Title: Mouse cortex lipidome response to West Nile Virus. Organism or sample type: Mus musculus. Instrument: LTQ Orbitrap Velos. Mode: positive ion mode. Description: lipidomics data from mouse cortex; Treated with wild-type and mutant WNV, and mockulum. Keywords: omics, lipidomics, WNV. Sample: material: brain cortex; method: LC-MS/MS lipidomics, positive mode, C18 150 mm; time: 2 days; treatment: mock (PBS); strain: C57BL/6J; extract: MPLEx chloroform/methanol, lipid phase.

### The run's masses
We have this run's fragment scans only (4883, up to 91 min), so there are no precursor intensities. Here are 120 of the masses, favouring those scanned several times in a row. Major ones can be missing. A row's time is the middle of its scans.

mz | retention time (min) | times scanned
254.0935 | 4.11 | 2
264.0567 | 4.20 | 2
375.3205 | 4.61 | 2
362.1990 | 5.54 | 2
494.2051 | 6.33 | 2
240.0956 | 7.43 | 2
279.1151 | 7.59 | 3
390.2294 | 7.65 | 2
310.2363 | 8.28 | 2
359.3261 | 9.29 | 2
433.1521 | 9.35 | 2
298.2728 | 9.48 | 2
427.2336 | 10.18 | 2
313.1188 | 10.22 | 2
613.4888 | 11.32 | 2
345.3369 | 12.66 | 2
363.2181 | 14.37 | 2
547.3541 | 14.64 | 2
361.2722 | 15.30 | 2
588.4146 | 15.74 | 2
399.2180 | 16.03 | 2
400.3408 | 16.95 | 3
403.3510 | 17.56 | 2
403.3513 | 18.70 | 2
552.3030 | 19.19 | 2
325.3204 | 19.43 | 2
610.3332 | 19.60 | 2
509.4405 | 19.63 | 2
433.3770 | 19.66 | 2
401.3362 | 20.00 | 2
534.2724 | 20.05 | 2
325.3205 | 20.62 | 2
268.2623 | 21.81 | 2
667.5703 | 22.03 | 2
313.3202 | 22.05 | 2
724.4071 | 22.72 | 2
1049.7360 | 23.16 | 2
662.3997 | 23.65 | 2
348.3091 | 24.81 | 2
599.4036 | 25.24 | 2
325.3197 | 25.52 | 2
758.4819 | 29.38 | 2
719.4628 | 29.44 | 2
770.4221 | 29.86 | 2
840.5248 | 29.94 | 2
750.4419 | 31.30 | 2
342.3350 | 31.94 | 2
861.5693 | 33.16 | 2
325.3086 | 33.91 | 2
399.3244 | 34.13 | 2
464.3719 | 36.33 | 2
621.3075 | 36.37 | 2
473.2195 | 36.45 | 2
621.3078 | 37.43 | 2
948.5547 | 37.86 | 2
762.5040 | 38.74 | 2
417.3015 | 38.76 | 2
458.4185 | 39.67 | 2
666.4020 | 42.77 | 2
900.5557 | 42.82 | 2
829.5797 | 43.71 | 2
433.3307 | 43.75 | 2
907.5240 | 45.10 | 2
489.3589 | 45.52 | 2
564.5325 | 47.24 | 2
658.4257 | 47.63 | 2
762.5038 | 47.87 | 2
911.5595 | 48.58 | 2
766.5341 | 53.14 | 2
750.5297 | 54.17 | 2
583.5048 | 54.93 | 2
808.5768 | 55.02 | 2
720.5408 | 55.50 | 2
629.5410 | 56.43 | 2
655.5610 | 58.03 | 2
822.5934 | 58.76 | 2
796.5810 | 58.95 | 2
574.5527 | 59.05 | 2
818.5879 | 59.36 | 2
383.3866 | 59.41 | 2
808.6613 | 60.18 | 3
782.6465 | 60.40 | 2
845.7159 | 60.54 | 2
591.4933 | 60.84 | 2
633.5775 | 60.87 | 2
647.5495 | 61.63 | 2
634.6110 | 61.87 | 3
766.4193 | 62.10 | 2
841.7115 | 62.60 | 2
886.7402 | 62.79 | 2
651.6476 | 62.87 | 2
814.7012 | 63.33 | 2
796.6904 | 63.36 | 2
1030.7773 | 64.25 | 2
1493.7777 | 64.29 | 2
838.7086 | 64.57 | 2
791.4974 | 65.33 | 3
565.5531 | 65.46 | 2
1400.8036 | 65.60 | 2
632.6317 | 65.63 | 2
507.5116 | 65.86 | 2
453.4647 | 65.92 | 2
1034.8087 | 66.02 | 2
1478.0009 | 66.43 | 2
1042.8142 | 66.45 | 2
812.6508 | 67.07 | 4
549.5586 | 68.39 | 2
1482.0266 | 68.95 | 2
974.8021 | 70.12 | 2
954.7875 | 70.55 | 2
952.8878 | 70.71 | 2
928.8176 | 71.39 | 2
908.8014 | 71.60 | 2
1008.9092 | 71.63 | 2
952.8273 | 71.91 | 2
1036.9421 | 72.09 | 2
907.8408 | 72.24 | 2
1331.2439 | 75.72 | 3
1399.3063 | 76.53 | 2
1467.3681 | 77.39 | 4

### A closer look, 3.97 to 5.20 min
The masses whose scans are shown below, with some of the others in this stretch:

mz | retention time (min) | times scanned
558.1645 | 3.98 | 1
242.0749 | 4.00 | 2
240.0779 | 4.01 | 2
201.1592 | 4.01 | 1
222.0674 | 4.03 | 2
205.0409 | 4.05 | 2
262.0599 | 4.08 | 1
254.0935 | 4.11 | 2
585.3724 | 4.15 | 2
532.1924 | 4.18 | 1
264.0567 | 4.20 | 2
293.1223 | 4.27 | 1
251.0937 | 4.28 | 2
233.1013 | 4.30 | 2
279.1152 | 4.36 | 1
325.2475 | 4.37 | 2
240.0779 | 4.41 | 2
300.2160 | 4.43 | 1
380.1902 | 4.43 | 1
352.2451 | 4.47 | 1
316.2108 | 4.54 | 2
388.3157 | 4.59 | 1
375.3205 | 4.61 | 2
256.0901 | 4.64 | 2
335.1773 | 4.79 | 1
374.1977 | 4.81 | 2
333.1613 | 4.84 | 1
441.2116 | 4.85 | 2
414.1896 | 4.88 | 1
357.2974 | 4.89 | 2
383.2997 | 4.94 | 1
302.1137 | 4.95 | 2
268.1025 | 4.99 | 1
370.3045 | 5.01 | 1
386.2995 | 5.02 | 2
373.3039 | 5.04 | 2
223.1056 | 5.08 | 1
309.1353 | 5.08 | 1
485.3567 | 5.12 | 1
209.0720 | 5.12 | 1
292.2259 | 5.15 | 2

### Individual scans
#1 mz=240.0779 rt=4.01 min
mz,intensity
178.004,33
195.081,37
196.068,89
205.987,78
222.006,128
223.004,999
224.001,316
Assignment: Ion formula C12H15ClNO2+; adduct and structure open. A better scan would help confirm this. Much of the strong signal is not assigned to this ion.

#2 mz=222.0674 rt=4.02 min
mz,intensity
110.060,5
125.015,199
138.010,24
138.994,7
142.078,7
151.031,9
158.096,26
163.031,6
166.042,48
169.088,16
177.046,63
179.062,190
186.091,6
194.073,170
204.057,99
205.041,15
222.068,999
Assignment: Ion formula C12H13ClNO+; adduct and structure open. Estimated probability 0.98.
Fragment ions:
  222.068: precursor
  205.041: C12H10ClO+
  204.057: C12H11ClN+
  194.073: C11H13ClN+
  179.062: C11H12Cl+
  177.046: C11H10Cl+
  166.042: C9H9ClN+
  158.096: C11H12N+
  151.031: C9H8Cl+
  138.010: C7H5ClN+
  125.015: C7H6Cl+

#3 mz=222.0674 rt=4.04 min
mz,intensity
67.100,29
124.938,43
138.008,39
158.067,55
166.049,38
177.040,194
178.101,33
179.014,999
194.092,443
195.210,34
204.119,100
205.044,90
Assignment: Ion formula C12H13ClNO+; adduct and structure open. A better scan would help confirm this.

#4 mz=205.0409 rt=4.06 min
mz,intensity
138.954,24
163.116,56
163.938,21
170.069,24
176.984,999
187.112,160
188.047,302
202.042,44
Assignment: Ion formula C12H10ClO+; adduct and structure open. A better scan would help confirm this. Much of the strong signal is not assigned to this ion.

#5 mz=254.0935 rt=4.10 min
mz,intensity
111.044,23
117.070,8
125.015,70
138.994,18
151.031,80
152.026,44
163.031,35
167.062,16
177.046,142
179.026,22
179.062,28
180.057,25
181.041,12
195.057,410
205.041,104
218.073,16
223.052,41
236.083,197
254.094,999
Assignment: Likely formula C13H16ClNO2 ([M+H]+, ion C13H17ClNO2+). Estimated probability 0.99.
Fragment ions:
  254.094: precursor
  236.083: C13H15ClNO+
  223.052: C12H12ClO2+
  205.041: C12H10ClO+
  195.057: C11H12ClO+
  180.057: C10H11ClN+
  179.062: C11H12Cl+
  179.026: C10H8ClO+
  177.046: C11H10Cl+
  163.031: C10H8Cl+
  152.026: C8H7ClN+
  151.031: C9H8Cl+
  138.994: C7H4ClO+
  125.015: C7H6Cl+
  111.044: C6H7O2+
Possible structures for C13H16ClNO2 [M+H]+ (probability):
  Cyclohexanone, 2-(2-chlorophenyl)-6-hydroxy-2-(methylamino), CNC1(c2ccccc2Cl)CCCC(O)C1=O, p=0.38
  CNC1(c2ccccc2Cl)CCC(O)CC1=O, p=0.11
  4-Hydroxyketamine, CNC1(c2ccccc2Cl)CC(O)CCC1=O, p=0.06
  none of these, p=0.45

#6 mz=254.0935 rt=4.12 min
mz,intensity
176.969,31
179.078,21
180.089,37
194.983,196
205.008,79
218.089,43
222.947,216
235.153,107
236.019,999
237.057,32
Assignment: Ion formula C13H17ClNO2+; adduct and structure open. A better scan would help confirm this. Much of the strong signal is not assigned to this ion.

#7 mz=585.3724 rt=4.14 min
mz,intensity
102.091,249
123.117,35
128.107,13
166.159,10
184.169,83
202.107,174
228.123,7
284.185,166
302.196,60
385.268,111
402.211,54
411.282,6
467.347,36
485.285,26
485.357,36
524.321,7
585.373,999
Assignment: Likely formula C30H52N2O9 ([M+H]+, ion C30H53N2O9+). Estimated probability 0.71.
Fragment ions:
  585.373: precursor
  485.357: C26H49N2O6+
  485.285: C24H41N2O8+
  467.347: C26H47N2O5+
  402.211: C19H32NO8+
  385.268: C20H37N2O5+
  302.196: C15H28NO5+
  284.185: C15H26NO4+
  202.107: C9H16NO4+
  184.169: C11H22NO+
  166.159: C11H20N+
  128.107: C7H14NO+
  123.117: C9H15+
  102.091: C5H12NO+

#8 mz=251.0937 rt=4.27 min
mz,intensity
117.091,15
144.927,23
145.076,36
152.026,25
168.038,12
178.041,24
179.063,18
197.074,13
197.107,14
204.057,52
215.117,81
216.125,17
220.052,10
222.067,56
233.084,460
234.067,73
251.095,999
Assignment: Likely formula C13H15ClN2O ([M+H]+, ion C13H16ClN2O+). Estimated probability 0.85.
Fragment ions:
  251.095: precursor
  234.067: C13H13ClNO+
  233.084: C13H14ClN2+
  222.067: C12H13ClNO+
  215.117: C13H15N2O+
  204.057: C12H11ClN+
  178.041: C10H9ClN+
  152.026: C8H7ClN+
  145.076: C9H9N2+

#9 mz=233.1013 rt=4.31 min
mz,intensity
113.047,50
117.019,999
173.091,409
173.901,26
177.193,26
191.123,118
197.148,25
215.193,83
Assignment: Ion formula C10H17O6+; adduct and structure open. A better scan would help confirm this.

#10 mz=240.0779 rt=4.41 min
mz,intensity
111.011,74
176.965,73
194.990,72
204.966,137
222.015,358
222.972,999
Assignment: Ion formula C12H15ClNO2+; adduct and structure open. A better scan would help confirm this. Much of the strong signal is not assigned to this ion.

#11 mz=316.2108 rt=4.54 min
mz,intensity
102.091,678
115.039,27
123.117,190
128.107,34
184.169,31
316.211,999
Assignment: Likely formula C16H29NO5 ([M+H]+, ion C16H30NO5+). Estimated probability 0.90. Likely class: Fatty Acyls.
Fragment ions:
  316.211: precursor
  184.169: C11H22NO+
  128.107: C7H14NO+
  123.117: C9H15+
  115.039: C5H7O3+
  102.091: C5H12NO+
Possible structures for C16H29NO5 [M+H]+ (probability):
  COC(=O)CCC(=O)OCCN1C(C)(C)CC(O)CC1(C)C, p=0.11
  CC1(C)CC(OC(=O)CCCC(=O)O)CC(C)(C)N1CCO (in silico), p=0.03
  COC(=O)CCC(=O)OC1CC(C)(C)N(CCO)C(C)(C)C1 (in silico), p=0.03
  none of these, p=0.83

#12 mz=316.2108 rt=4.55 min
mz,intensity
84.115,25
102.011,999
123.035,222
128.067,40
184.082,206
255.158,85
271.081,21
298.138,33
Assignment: Ion formula C16H30NO5+; adduct and structure open. A better scan would help confirm this.

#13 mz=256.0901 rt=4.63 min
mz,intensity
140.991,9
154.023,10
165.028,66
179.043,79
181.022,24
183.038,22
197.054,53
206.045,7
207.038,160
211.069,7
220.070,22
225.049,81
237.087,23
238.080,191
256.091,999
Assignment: Precursor loses H2O to 238.080, CH5N to 225.049, 2 H2O to 220.070, C3H9NO2 to 165.028.

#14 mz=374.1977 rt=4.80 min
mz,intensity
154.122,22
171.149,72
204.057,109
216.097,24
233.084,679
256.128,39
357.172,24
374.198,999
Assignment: Likely formula C21H28ClN3O ([M+H]+, ion C21H29ClN3O+). Estimated probability 0.84.
Fragment ions:
  374.198: precursor
  233.084: C13H14ClN2+
  204.057: C12H11ClN+
  171.149: C9H19N2O+

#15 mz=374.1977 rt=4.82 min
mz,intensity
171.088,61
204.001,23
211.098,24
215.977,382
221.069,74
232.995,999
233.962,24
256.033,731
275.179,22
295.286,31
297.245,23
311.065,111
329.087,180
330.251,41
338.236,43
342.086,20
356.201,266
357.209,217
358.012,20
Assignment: Ion formula probably C21H29ClN3O+. A better scan would help confirm this. Much of the strong signal is not assigned to this ion.

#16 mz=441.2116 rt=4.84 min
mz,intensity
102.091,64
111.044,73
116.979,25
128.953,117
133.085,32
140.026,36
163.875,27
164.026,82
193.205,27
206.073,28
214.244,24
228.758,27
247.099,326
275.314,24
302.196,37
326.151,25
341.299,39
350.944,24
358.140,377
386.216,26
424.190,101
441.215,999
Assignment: Ion formula probably C23H29N4O5+. A better scan would help confirm this. Estimated probability 0.75.
Fragment ions:
  441.215: precursor
  358.140: C18H20N3O5+
  247.099: C17H13NO+•
  111.044: C6H7O2+
  102.091: C5H12NO+

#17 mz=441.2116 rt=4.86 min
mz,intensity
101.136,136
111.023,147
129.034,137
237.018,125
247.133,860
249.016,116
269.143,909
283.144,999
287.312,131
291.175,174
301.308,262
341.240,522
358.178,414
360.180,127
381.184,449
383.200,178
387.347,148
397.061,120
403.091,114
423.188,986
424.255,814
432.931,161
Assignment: Ion formula probably C23H29N4O5+. A better scan would help confirm this.

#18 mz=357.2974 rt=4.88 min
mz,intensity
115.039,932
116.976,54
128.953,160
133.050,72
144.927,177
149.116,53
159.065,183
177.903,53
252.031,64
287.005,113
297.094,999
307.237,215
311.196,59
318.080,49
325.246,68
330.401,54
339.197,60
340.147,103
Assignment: Ion formula probably C21H41O4+. A better scan would help confirm this.

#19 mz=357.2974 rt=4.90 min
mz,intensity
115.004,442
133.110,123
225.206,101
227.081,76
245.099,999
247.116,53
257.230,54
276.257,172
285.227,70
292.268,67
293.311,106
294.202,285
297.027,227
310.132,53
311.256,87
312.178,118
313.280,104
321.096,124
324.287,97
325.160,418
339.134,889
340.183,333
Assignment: Ion formula probably C21H41O4+. A better scan would help confirm this. Much of the strong signal is not assigned to this ion.

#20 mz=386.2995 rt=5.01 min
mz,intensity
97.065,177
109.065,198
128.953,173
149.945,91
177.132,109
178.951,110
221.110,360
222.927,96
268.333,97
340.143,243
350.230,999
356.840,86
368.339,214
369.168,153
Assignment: By mass alone: 109.065 C7H9O+, 97.065 C6H9O+.

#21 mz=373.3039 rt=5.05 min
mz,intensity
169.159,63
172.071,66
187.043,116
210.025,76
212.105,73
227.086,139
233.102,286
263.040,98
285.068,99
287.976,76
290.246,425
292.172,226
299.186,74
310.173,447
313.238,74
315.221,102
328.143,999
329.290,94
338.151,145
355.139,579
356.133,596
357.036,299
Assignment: By mass alone: 172.071 C6H10N3O3+, 169.159 C11H21O+.

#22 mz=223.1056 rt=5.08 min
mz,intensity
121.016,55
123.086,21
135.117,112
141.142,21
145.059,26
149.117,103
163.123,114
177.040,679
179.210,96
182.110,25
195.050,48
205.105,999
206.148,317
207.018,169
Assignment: By mass alone: 149.117 C7H17O3+.

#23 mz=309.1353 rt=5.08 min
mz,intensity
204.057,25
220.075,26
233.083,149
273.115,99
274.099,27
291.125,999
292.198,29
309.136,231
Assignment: Likely formula C16H21ClN2O2 ([M+H]+, ion C16H22ClN2O2+). Estimated probability 0.90.
Fragment ions:
  309.136: precursor
  291.125: C16H20ClN2O+
  273.115: C16H18ClN2+
  233.083: C13H14ClN2+

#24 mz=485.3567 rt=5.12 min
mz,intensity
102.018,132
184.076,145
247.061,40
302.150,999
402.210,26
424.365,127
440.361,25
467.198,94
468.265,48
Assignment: Ion formula C26H49N2O6+; adduct and structure open. A better scan would help confirm this. Much of the strong signal is not assigned to this ion.

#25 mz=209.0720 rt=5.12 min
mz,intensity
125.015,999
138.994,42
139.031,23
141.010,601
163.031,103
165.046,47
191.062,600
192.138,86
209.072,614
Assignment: Likely formula C12H13ClO ([M+H]+, ion C12H14ClO+). Estimated probability 0.86.
Fragment ions:
  209.072: precursor
  191.062: C12H12Cl+
  165.046: C10H10Cl+
  163.031: C10H8Cl+
  141.010: C7H6ClO+
  138.994: C7H4ClO+
  125.015: C7H6Cl+
Possible structures for C12H13ClO [M+H]+ (probability):
  (2-chlorophenyl)-cyclopentylmethanone, O=C(c1ccccc1Cl)C1CCCC1, p=0.05
  2-(2-chlorophenyl)cyclohexan-1-one, O=C1CCCCC1c1ccccc1Cl, p=0.03
  (4-chlorophenyl)-cyclopentylmethanone, O=C(c1ccc(Cl)cc1)C1CCCC1, p=0.03
  none of these, p=0.89

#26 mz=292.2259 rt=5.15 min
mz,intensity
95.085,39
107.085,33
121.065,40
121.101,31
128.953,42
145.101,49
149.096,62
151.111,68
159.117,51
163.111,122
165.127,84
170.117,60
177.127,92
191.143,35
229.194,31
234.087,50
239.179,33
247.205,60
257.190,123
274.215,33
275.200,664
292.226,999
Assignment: Ion formula C18H30NO2+; adduct and structure open. Estimated probability 1.00.
Fragment ions:
  292.226: precursor
  275.200: C18H27O2+
  274.215: C18H28NO+
  257.190: C18H25O+
  247.205: C17H27O+
  239.179: C18H23+
  229.194: C17H25+
  191.143: C13H19O+
  177.127: C12H17O+
  170.117: C9H16NO2+
  165.127: C11H17O+
  163.111: C11H15O+
  159.117: C12H15+
  151.111: C10H15O+
  149.096: C10H13O+
  145.101: C11H13+
  121.101: C9H13+
  121.065: C8H9O+
  107.085: C8H11+
  95.085: C7H11+

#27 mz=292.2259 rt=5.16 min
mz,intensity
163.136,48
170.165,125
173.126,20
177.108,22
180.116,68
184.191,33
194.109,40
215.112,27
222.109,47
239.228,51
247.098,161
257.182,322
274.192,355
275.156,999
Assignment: Ion formula probably C18H30NO2+. Much of the strong signal is not assigned to this ion.

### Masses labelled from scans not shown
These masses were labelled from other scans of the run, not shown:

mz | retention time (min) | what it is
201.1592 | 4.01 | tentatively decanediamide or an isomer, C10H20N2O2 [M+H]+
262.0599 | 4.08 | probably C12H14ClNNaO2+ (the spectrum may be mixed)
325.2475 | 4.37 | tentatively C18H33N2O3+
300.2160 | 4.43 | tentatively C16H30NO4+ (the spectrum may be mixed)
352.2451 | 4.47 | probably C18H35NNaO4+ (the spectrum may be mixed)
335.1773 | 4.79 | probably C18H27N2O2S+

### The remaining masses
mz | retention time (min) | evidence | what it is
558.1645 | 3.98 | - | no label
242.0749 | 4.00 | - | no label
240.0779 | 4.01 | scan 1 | probably C12H15ClNO2+ (the spectrum may be mixed)
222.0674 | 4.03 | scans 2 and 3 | C12H13ClNO+
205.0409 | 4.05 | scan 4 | probably C12H10ClO+ (the spectrum may be mixed)
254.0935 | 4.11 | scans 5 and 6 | probably C13H16ClNO2 [M+H]+
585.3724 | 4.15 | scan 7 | probably C30H52N2O9 [M+H]+
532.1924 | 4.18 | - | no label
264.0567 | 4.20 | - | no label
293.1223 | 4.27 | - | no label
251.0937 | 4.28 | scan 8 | probably C13H15ClN2O [M+H]+
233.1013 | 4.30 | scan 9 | probably C10H17O6+
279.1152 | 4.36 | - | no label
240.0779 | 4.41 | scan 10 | probably C12H15ClNO2+ (the spectrum may be mixed)
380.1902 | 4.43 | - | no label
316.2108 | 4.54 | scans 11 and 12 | probably C16H29NO5 [M+H]+
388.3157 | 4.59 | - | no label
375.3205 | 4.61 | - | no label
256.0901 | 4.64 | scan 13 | no label
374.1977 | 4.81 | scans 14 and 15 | probably C21H28ClN3O [M+H]+
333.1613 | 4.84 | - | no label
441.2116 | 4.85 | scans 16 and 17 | tentatively C23H29N4O5+
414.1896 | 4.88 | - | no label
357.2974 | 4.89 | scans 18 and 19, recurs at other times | tentatively C21H41O4+ (perhaps background, or a peak's tail)
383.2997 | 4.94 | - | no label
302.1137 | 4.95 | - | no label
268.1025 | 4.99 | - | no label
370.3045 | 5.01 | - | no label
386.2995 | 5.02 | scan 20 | no label
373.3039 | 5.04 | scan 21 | no label
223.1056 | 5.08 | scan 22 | no label
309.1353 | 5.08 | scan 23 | probably C16H21ClN2O2 [M+H]+
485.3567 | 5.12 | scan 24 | probably C26H49N2O6+ (the spectrum may be mixed)
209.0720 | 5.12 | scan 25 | probably C12H13ClO [M+H]+
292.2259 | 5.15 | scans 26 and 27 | C18H30NO2+